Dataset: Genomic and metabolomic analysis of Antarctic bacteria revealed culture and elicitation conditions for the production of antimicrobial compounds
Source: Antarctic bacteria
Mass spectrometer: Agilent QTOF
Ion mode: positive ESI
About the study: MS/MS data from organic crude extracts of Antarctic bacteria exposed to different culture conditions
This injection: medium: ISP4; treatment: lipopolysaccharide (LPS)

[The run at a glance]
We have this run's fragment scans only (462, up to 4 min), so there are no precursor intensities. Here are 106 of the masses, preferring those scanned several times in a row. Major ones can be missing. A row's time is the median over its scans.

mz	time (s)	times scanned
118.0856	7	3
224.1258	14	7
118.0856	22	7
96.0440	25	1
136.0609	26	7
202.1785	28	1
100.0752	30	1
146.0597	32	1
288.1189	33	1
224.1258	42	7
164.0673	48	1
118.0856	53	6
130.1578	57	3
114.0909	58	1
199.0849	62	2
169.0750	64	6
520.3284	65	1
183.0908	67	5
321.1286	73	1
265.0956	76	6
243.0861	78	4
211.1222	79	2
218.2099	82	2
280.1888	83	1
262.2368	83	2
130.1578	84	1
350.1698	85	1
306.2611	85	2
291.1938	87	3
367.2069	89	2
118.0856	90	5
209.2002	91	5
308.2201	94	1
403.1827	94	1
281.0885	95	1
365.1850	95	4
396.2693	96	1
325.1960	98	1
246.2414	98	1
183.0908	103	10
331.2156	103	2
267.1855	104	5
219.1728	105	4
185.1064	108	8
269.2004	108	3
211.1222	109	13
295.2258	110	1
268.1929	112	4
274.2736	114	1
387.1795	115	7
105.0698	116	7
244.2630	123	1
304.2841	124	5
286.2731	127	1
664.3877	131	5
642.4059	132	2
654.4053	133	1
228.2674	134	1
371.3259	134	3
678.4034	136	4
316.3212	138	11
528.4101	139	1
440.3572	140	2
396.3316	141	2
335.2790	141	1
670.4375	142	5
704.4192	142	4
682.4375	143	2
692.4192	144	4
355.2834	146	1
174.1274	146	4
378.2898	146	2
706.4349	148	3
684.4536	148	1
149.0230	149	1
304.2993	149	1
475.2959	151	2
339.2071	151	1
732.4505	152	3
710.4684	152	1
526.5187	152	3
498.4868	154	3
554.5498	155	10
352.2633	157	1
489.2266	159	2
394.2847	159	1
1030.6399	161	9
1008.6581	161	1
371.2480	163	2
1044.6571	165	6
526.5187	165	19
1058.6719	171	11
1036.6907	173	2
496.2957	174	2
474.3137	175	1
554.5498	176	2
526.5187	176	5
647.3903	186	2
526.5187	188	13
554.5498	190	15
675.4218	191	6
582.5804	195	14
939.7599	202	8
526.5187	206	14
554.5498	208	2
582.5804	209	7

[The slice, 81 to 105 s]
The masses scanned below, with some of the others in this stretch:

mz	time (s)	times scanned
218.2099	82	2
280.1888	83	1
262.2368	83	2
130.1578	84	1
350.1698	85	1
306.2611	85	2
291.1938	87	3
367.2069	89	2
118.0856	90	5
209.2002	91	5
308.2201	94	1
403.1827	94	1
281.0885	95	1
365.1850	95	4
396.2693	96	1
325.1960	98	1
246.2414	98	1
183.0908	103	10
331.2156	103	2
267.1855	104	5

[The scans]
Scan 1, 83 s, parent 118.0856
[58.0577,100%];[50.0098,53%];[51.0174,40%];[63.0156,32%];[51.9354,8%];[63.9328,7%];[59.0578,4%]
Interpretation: Tentative composition C5H12NO2+. A better scan would help confirm this. Much of the strong signal is not assigned to this ion.

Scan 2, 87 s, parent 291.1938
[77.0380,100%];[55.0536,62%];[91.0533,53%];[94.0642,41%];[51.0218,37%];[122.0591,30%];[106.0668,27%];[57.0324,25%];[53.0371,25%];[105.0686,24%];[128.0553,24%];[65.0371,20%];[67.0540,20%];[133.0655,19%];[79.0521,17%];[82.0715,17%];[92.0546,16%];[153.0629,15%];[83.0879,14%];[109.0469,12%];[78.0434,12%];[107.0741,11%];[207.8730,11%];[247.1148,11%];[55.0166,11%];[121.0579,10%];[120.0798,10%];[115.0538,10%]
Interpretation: Tentative composition C18H27O3+. Confidence 0.82.

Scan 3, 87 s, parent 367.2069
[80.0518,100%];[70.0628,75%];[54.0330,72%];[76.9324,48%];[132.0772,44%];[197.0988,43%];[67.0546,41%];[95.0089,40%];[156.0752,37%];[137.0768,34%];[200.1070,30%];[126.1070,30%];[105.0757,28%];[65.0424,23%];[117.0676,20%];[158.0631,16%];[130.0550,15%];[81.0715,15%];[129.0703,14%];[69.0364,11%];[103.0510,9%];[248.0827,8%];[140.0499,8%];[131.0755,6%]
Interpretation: Fragments with one fitting formula: 129.0703 C10H9+, 67.0546 C5H7+, 54.0330 C3H4N+. No formula scored well. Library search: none.

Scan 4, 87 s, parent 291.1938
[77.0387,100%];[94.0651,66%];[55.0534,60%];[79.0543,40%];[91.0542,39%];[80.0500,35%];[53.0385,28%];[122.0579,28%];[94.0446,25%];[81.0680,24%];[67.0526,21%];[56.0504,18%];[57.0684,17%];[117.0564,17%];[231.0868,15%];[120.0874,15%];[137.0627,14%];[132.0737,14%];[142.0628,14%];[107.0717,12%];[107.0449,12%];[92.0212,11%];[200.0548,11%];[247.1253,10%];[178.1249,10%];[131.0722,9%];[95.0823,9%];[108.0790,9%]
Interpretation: Tentative composition C18H27O3+. A better scan would help confirm this. Confidence 0.81.

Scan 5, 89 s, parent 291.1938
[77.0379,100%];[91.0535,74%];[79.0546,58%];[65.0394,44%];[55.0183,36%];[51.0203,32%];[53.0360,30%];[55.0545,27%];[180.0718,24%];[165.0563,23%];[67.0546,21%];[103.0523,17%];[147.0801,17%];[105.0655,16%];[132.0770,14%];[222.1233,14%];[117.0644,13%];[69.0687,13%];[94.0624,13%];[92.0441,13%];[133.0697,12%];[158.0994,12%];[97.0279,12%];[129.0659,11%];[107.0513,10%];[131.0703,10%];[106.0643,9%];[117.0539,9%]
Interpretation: Tentative composition C18H27O3+. Confidence 0.83.
Structure candidates for C18H26O3 [M+H]+, most likely first:
  octadeca-9,17-dien-12,14-diyne-1,11,16-triol, C=CC(O)C#CC#CC(O)C=CCCCCCCCCO 8%
  CCCCCCCC1OC1CC#CC#CC(=O)CCOC 4%
  something else 88%

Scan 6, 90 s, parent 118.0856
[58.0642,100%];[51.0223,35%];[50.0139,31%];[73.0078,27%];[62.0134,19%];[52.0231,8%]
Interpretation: Precursor loses C2H4O2 to 58.0642. Composition C5H12NO2+; not identified further. A better scan would help confirm this. Confidence 0.96.

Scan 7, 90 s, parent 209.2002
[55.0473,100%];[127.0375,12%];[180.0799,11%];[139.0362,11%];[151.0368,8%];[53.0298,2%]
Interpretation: Composition C13H25N2+; not identified further. A better scan would help confirm this. Much of the strong signal is not assigned to this ion.

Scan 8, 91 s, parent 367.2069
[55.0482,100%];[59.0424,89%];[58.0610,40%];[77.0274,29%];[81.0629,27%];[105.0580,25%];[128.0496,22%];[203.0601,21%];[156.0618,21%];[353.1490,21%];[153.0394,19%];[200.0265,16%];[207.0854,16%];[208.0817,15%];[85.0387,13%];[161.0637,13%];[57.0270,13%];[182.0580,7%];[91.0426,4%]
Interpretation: Fragments with one fitting formula: 128.0496 C9H6N+, 85.0387 C3H5N2O+. No formula scored well. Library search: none.

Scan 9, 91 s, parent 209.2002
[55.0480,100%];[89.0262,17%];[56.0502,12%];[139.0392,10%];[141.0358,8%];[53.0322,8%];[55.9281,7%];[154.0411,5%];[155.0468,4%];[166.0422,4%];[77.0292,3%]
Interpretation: Tentative composition C13H25N2+. A better scan would help confirm this. Much of the strong signal is not assigned to this ion.

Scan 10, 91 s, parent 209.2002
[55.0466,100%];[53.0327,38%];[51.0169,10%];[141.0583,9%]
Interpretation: Composition C13H25N2+; not identified further. A better scan would help confirm this. Much of the strong signal is not assigned to this ion.

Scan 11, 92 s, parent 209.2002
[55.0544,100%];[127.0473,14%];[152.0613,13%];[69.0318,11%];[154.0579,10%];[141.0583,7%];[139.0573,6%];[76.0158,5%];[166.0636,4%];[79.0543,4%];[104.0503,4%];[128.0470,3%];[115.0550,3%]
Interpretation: Tentative composition C13H25N2+. Confidence 0.59.
Structure candidates for C13H24N2 [M+H]+, most likely first:
  1-N,2-N-di(propan-2-yl)cycloheptane-1,2-diimine, CC(C)N=C1CCCCCC1=NC(C)C 13%
  C=CCCC1CCCCCC1=NN(C)C 4%
  4,4-diethyl-2,6-diazatricyclo[5.2.2.02,6]undecane, CCC1(CC)CN2C3CCC(CC3)N2C1 3%
  something else 80%

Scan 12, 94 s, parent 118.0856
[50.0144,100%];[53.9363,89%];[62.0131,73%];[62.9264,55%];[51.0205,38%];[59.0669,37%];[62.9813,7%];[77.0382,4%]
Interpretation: Composition C5H12NO2+; not identified further. A better scan would help confirm this. Much of the strong signal is not assigned to this ion.

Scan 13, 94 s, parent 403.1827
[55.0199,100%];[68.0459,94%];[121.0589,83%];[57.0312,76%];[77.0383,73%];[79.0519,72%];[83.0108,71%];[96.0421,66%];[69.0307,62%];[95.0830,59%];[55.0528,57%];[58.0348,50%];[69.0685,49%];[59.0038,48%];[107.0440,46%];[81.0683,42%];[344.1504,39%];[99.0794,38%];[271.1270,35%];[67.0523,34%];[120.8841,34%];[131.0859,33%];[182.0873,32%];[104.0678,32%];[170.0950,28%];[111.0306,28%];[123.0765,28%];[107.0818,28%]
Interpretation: Fragments with one fitting formula: 131.0859 C10H11+, 69.0685 C5H9+, 55.0528 C4H7+. No formula scored well. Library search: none.

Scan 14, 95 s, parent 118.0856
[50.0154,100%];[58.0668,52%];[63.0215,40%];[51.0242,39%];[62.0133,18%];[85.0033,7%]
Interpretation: Tentative composition C5H12NO2+. Confidence 0.67. Class: Carboxylic acids and derivatives.

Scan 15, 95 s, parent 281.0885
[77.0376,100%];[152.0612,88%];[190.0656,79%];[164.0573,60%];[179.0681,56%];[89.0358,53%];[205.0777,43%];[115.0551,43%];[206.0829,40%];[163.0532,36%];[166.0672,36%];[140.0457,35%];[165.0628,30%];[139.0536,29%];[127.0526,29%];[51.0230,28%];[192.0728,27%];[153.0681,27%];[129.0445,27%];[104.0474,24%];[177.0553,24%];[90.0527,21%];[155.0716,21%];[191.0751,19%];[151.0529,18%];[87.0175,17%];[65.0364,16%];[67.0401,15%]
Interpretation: C16H13N2O3+; most likely C16H12N2O3 as [M+H]+. No structure assigned. A better scan would help confirm this. Confidence 0.75.

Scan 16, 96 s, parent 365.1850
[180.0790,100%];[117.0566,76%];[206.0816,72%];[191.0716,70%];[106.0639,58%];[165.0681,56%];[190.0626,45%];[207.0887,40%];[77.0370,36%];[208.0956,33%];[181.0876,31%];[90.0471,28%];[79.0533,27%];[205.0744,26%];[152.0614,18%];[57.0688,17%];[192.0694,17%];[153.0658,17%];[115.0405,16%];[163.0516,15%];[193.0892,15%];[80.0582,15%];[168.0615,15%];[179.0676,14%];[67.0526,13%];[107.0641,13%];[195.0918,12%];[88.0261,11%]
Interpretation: C22H25N2O3+; most likely C22H24N2O3 as [M+H]+. No structure assigned. A better scan would help confirm this. Confidence 0.88.

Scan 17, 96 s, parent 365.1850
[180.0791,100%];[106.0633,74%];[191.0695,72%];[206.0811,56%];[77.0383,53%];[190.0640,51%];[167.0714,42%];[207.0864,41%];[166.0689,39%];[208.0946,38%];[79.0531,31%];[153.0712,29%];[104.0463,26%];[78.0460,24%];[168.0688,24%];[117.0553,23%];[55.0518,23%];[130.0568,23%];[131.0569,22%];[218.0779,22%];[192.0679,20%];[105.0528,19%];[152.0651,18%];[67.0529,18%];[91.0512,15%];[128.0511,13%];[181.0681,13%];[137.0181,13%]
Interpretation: C22H25N2O3+; most likely C22H24N2O3 as [M+H]+. No structure assigned. Confidence 0.90.

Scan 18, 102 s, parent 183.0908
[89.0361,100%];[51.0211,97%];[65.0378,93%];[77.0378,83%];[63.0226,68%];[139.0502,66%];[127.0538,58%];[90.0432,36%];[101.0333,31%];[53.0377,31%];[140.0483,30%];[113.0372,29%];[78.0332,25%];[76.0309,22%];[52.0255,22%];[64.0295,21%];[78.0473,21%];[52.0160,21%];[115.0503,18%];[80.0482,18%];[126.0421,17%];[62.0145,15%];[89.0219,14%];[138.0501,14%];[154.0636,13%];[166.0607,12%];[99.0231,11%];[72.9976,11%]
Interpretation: C12H11N2+; most likely C12H10N2 as [M+H]+. No structure assigned. Confidence 0.96.
Structure candidates for C12H10N2 [M+H]+, most likely first:
  5,10-dihydrophenazine, c1ccc2c(c1)Nc1ccccc1N2 7%
  9H-carbazol-3-amine, Nc1ccc2[nH]c3ccccc3c2c1 5%
  something else 88%

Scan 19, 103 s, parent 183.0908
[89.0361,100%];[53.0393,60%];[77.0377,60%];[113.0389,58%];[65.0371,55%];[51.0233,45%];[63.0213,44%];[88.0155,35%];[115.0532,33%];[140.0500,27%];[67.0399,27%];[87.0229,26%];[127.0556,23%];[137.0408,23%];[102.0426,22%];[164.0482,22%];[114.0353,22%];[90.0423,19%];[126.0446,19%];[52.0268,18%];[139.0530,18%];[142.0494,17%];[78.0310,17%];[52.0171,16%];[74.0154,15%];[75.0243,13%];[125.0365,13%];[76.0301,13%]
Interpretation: C12H11N2+; most likely C12H10N2 as [M+H]+. No structure assigned. Confidence 0.96.
Structure candidates for C12H10N2 [M+H]+, most likely first:
  5,10-dihydrophenazine, c1ccc2c(c1)Nc1ccccc1N2 19%
  9H-carbazol-3-amine, Nc1ccc2[nH]c3ccccc3c2c1 4%
  something else 77%

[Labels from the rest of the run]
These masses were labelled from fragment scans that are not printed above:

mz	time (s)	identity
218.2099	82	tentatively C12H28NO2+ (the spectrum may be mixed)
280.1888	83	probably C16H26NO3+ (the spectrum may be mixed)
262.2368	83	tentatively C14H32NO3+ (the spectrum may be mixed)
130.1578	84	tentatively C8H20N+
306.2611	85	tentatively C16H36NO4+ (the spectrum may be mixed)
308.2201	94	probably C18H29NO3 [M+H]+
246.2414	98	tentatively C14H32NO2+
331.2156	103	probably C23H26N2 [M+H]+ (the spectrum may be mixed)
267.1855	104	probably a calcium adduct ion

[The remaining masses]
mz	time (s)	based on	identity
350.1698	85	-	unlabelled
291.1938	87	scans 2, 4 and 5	tentatively C18H27O3+
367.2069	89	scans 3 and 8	unlabelled
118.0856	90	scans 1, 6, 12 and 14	tentatively C5H12NO2+ (the spectrum may be mixed)
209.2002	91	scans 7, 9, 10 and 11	probably C13H25N2+ (the spectrum may be mixed)
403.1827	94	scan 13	unlabelled
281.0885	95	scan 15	probably C16H12N2O3 [M+H]+
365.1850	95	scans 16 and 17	probably C22H24N2O3 [M+H]+
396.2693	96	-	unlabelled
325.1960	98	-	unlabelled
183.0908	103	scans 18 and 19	probably C12H10N2 [M+H]+